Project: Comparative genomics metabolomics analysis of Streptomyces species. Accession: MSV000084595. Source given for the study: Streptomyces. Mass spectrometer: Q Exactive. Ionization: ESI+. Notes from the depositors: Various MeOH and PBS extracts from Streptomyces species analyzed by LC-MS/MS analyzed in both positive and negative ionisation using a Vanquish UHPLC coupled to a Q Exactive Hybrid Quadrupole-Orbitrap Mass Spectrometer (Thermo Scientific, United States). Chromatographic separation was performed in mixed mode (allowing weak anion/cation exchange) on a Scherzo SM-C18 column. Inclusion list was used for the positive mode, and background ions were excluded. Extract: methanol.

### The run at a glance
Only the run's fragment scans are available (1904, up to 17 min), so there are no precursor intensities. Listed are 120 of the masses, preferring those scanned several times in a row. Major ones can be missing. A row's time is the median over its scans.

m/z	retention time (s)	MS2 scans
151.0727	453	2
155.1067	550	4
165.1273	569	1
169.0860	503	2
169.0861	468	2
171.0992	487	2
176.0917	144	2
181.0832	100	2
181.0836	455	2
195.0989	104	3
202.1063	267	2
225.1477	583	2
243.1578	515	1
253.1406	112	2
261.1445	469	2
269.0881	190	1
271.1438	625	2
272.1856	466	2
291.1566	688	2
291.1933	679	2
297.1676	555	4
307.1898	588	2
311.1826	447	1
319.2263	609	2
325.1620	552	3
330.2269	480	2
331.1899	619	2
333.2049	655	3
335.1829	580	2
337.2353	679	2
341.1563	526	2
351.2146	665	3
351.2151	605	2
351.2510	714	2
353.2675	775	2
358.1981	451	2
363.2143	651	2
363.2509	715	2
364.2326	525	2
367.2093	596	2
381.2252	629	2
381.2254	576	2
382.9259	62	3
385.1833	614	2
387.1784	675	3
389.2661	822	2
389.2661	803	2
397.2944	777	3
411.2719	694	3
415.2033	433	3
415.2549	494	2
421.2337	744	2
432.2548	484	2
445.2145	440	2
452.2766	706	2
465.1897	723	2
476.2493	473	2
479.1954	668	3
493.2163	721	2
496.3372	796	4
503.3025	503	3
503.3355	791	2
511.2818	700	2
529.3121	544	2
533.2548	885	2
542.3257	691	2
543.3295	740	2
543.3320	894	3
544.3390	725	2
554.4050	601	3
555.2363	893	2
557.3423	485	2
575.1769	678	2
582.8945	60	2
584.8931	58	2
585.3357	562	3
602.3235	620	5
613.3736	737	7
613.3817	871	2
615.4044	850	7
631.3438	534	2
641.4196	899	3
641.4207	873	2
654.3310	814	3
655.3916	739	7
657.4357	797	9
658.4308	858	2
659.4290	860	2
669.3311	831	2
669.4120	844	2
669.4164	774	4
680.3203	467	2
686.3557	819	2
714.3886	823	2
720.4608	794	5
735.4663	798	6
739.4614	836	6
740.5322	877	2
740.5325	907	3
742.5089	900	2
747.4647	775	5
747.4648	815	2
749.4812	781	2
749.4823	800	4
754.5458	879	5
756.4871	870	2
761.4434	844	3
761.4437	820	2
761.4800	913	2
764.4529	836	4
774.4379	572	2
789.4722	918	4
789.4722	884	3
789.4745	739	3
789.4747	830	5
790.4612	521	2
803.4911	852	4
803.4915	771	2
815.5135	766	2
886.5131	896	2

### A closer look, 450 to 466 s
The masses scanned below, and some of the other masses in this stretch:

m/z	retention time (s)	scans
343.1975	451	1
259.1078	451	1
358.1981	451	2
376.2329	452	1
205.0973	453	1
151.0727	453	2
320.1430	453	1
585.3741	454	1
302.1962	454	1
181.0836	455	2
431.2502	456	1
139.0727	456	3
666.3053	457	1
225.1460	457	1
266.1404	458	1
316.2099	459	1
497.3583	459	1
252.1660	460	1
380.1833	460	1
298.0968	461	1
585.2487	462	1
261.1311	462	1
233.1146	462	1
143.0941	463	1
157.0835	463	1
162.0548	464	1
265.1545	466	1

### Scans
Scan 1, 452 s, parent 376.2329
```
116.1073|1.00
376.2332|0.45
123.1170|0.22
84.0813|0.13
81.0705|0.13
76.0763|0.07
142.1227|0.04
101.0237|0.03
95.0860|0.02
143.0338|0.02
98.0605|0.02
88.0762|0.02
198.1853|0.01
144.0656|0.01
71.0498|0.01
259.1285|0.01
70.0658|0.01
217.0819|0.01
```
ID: Level 4: C18H34NO7+.
Fragment ions:
- 376.2332 precursor
- 123.1170 C9H15+
- 81.0705 C6H9+

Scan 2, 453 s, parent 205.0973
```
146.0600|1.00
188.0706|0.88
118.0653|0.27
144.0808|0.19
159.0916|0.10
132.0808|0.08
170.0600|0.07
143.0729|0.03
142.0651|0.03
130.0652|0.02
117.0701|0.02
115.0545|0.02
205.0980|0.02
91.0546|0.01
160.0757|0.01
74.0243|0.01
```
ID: Tryptophan, C11H12N2O2, [M+H]+, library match (level 2). SMILES NC(Cc1c[nH]c2ccccc12)C(=O)O Ambiguous: O=C(O)CNCc1c[nH]c2ccccc12 fits too. Compound class: Organoheterocyclic compounds / Indoles and derivatives.
Fragment ions:
- 205.0980 precursor
- 188.0706 C11H10NO2+ loss of NH3
- 170.0600 C11H8NO+ loss of H2O + NH3
- 160.0757 C10H10NO+ loss of CH3NO
- 159.0916 C10H11N2+ loss of CH2O2
- 146.0600 C9H8NO+ loss of C2H5NO
- 144.0808 C10H10N+ loss of CH3NO2
- 142.0651 C10H8N+ loss of CH5NO2
- 132.0808 C9H10N+ loss of C2H3NO2
- 130.0652 C9H8N+ loss of C2H5NO2
- 118.0653 C8H8N+ loss of C3H5NO2
- 117.0701 C9H9+ loss of C2H4N2O2
- 115.0545 C9H7+ loss of C2H6N2O2
- 91.0546 C7H7+
- 74.0243 C2H4NO2+

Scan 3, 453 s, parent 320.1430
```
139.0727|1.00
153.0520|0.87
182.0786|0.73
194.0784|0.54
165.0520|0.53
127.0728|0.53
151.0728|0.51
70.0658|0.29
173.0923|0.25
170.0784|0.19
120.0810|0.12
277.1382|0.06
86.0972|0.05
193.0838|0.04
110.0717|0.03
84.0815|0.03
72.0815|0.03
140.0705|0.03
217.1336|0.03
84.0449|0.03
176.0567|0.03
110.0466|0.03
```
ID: Low-mass fragments fit 120.0810 C8H10N+, 70.0658 C4H8N+.

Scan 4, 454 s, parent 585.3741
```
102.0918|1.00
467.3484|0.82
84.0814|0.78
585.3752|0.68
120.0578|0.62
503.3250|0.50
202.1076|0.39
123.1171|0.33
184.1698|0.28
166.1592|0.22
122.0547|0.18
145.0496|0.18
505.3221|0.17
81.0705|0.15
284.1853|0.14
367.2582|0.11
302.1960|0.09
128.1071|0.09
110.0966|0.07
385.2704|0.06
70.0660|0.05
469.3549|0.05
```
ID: Ion C30H53N2O9+, likely [M+H]+ of C30H52N2O9; structure open. A better scan would help confirm this. Estimated probability 0.72.
Fragment ions:
- 585.3752 precursor
- 503.3250 C29H45NO6+•
- 467.3484 C26H47N2O5+
- 385.2704 C20H37N2O5+
- 302.1960 C15H28NO5+
- 202.1076 C9H16NO4+
- 184.1698 C11H22NO+
- 166.1592 C11H20N+
- 145.0496 C6H9O4+
- 128.1071 C7H14NO+
- 123.1171 C9H15+
- 120.0578 C8H8O+•
- 110.0966 C7H12N+
- 102.0918 C5H12NO+
- 84.0814 C5H10N+
- 81.0705 C6H9+
- 70.0660 C4H8N+
Chance of each structure for C30H52N2O9 [M+H]+:
- CC1(C)CC(O)CC(C)(C)N1CCOC(=O)CCC(=O)OC1CC(C)(C)N(CCOC(=O)CCC(=O)O)C(C)(C)C1 (in silico) (12%)
- something else (88%)

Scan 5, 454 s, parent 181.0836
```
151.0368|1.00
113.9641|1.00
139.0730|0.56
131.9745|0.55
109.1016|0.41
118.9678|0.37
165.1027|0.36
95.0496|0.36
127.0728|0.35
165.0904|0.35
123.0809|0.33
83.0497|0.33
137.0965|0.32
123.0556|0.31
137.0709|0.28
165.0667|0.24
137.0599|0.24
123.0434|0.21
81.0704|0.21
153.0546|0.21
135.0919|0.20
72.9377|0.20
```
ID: Neutral losses: C2H2O to 139.0730. Low-mass fragments fit 137.0709 C7H9N2O+, 135.0919 C8H11N2+, 123.0556 C6H7N2O+, 109.1016 C8H13+, 83.0497 C5H7O+, 81.0704 C6H9+.

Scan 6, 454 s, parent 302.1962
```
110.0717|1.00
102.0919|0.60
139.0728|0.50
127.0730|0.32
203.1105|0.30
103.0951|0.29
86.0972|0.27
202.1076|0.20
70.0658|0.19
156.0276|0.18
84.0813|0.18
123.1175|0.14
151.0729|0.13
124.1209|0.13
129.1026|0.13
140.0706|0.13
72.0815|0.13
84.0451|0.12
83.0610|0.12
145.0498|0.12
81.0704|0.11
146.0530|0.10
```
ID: Ion C15H28NO5+, likely [M+H]+ of C15H27NO5; structure open.

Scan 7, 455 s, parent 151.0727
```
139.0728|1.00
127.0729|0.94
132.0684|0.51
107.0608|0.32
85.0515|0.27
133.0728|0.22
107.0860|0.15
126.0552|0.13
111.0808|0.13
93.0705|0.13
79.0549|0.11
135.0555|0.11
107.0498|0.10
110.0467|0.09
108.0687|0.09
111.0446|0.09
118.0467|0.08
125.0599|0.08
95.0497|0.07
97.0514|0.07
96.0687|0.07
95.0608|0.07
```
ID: Low-mass fragments fit 111.0808 C7H11O+, 107.0608 C6H7N2+, 107.0498 C7H7O+, 97.0514 C3H5N4+, 95.0608 C5H7N2+, 95.0497 C6H7O+.

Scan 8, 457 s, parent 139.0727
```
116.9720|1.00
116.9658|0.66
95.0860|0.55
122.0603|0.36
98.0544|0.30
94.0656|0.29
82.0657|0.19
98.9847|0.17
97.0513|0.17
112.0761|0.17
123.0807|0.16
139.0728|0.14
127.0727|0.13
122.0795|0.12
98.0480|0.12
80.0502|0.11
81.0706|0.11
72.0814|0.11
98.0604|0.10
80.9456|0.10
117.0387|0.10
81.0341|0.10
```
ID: Ion formula probably C4H7N6+. A better scan would help confirm this. Some main peaks are unassigned, so the spectrum may be mixed.

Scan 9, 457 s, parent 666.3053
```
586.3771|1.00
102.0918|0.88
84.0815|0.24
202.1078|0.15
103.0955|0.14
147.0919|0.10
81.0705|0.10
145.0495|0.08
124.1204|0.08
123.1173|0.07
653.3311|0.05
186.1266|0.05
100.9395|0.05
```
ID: Low-mass fragments fit 147.0919 C9H11N2+, 123.1173 C9H15+, 102.0918 C5H12NO+, 84.0815 C5H10N+, 81.0705 C6H9+.

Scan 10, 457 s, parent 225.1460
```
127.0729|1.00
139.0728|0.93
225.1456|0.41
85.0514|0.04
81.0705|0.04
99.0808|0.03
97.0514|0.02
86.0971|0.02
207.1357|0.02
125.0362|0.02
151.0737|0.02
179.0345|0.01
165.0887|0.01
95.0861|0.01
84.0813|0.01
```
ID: Ion C9H17N6O+, likely [M+H]+ of C9H16N6O; structure open. Estimated probability 0.71.

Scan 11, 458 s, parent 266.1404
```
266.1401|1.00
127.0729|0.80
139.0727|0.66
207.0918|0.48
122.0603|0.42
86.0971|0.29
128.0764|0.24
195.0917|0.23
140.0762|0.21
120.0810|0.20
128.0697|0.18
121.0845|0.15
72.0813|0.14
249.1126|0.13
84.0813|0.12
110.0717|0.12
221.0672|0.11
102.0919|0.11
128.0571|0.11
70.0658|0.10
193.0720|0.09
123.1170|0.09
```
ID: Low-mass fragments fit 123.1170 C9H15+, 122.0603 C7H8NO+, 120.0810 C8H10N+, 110.0717 C5H8N3+, 102.0919 C5H12NO+, 86.0971 C5H12N+, 84.0813 C5H10N+, 72.0813 C4H10N+, 70.0658 C4H8N+.

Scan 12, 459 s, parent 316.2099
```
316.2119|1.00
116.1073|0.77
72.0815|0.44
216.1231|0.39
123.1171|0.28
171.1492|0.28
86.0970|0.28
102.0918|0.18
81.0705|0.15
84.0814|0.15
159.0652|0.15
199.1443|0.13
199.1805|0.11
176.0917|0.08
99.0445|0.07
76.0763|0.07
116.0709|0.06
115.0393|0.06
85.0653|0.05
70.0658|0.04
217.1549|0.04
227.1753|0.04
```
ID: Low-mass fragments fit 171.1492 C9H19N2O+, 123.1171 C9H15+, 116.1073 C6H14NO+, 116.0709 C5H10NO2+, 115.0393 C5H7O3+, 102.0918 C5H12NO+, 99.0445 C5H7O2+, 86.0970 C5H12N+, 85.0653 C5H9O+, 84.0814 C5H10N+, 81.0705 C6H9+, 76.0763 C3H10NO+, 72.0815 C4H10N+.

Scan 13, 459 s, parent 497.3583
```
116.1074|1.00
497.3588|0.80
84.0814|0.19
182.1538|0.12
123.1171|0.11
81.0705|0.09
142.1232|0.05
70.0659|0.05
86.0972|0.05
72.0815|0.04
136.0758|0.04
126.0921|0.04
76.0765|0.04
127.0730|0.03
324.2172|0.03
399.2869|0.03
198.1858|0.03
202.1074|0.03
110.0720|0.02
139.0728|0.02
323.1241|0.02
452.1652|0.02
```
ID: Formula candidates: C27H49N2O6+ 0.75. Assuming C27H49N2O6+: peaks explained: 182.1538 C11H20NO+, 142.1232 C8H16NO+, 123.1171 C9H15+, 116.1074 C6H14NO+, 86.0972 C5H12N+, 84.0814 C5H10N+, 81.0705 C6H9+, 72.0815 C4H10N+, 70.0659 C4H8N+.

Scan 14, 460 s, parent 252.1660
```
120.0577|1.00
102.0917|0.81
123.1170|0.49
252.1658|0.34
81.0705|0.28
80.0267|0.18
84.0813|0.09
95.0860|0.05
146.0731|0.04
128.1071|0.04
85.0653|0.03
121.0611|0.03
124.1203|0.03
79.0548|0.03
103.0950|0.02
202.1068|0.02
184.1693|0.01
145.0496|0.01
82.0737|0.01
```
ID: No confident match or formula.

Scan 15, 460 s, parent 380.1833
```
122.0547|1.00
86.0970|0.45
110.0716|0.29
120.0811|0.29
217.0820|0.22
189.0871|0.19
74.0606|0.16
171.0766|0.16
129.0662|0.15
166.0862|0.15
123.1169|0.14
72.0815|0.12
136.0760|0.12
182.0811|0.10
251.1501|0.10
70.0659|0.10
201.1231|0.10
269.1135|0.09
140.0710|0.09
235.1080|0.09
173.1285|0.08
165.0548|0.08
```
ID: Low-mass fragments fit 173.1285 C8H17N2O2+, 171.0766 C7H11N2O3+, 140.0710 C7H10NO2+, 136.0760 C8H10NO+, 129.0662 C5H9N2O2+, 123.1169 C9H15+, 120.0811 C8H10N+, 110.0716 C5H8N3+, 86.0970 C5H12N+, 74.0606 C3H8NO+, 72.0815 C4H10N+.

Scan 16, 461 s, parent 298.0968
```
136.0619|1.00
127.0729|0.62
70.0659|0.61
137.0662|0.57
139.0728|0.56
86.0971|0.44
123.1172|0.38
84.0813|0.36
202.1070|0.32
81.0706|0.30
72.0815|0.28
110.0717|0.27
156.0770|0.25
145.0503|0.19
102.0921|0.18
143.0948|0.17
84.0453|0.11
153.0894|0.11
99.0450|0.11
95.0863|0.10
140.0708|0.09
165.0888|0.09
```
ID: [M+H]+ of C11H15N5O3S; best candidate, uncertain: 5'-methylthioadenosine, CSCC1OC(n2cnc3c(N)ncnc32)C(O)C1O. A better scan would help confirm this. Estimated probability 0.52.
Fragment ions:
- 156.0770 C6H10N3O2+
- 153.0894 C7H11N3O+•
- 145.0503 C7H5N4+
- 140.0708 C7H10NO2+
- 136.0619 C5H6N5+
- 110.0717 C5H8N3+
- 102.0921 C5H12NO+
- 99.0450 C5H7O2+
- 95.0863 C7H11+
- 86.0971 C5H12N+
- 84.0813 C5H10N+
- 84.0453 C4H6NO+
- 81.0706 C6H9+
- 72.0815 C4H10N+
- 70.0659 C4H8N+
Chance of each structure for C11H15N5O3S [M+H]+:
- 5'-methylthioadenosine, CSCC1OC(n2cnc3c(N)ncnc32)C(O)C1O (52%)
- something else (48%)

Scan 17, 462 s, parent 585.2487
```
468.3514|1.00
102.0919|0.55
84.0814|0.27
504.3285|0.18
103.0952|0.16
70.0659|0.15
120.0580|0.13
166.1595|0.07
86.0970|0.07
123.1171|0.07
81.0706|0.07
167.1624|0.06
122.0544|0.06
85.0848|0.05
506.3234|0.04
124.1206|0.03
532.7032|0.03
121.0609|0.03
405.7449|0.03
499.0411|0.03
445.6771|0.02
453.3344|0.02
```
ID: Low-mass fragments fit 166.1595 C11H20N+, 123.1171 C9H15+, 102.0919 C5H12NO+, 86.0970 C5H12N+, 84.0814 C5H10N+, 81.0706 C6H9+, 70.0659 C4H8N+.

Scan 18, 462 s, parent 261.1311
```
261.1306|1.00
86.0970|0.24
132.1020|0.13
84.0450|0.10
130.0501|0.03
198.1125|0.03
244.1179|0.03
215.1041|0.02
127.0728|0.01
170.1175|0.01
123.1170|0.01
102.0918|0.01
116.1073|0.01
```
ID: Low-mass fragments fit 132.1020 C6H14NO2+, 86.0970 C5H12N+, 84.0450 C4H6NO+.

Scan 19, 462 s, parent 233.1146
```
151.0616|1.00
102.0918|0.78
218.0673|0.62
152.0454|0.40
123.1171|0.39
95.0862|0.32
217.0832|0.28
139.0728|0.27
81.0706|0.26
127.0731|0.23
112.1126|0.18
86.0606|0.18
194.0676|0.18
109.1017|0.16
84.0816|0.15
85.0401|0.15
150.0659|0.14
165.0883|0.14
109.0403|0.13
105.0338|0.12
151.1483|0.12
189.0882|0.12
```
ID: Low-mass fragments fit 151.0616 C6H7N4O+, 123.1171 C9H15+, 109.1017 C8H13+, 102.0918 C5H12NO+, 95.0862 C7H11+, 86.0606 C4H8NO+, 85.0401 C3H5N2O+, 81.0706 C6H9+.

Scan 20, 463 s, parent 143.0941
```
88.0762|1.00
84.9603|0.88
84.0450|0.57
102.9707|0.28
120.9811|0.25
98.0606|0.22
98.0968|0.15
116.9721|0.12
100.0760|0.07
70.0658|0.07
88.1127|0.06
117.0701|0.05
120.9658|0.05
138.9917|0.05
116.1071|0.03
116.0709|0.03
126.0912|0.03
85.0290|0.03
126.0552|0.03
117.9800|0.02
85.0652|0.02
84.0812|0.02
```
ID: Low-mass fragments fit 100.0760 C5H10NO+, 98.0968 C6H12N+, 98.0606 C5H8NO+, 88.1127 C5H14N+, 88.0762 C4H10NO+, 84.0450 C4H6NO+, 70.0658 C4H8N+.

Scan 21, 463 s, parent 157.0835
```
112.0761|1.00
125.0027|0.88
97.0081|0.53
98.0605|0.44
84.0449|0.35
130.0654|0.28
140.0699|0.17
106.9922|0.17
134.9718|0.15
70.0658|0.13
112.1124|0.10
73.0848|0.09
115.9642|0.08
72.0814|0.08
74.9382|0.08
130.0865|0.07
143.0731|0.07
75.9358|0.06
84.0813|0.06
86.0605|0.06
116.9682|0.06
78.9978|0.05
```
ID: Low-mass fragments fit 112.0761 C6H10NO+, 98.0605 C5H8NO+, 86.0605 C4H8NO+, 84.0813 C5H10N+, 84.0449 C4H6NO+.

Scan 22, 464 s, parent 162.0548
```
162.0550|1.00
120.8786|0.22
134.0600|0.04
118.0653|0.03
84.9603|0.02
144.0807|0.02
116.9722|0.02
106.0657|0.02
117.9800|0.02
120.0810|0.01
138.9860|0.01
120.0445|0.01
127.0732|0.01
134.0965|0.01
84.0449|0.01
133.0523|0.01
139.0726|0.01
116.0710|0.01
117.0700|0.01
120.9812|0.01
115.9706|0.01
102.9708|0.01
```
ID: Ion C9H8NO2+, likely [M+H]+ of C9H7NO2; structure open.

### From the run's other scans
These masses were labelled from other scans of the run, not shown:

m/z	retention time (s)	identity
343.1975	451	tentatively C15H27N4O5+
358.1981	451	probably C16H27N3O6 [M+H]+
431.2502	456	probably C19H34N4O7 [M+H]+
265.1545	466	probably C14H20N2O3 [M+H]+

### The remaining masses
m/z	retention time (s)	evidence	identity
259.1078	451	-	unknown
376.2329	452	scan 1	C18H34NO7+
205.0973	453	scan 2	putatively Tryptophan or an isomer, C11H12N2O2 [M+H]+
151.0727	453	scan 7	unknown
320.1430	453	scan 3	unknown
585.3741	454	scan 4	probably C30H52N2O9 [M+H]+
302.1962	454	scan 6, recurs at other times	probably C15H27NO5 [M+H]+ (perhaps background, or a peak's tail)
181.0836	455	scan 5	unknown
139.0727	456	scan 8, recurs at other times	tentatively C4H7N6+ (the spectrum may be mixed) (perhaps background, or a peak's tail)
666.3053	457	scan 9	unknown
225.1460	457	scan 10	probably C9H16N6O [M+H]+
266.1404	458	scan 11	unknown
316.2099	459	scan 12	unknown
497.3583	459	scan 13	unknown
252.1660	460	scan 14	unknown
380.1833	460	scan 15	unknown
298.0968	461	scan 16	tentatively 5'-methylthioadenosine, C11H15N5O3S [M+H]+
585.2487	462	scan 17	unknown
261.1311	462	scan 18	unknown
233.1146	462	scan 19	unknown
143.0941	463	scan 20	unknown
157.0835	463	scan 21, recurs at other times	unknown (perhaps background, or a peak's tail)
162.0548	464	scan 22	probably C9H7NO2 [M+H]+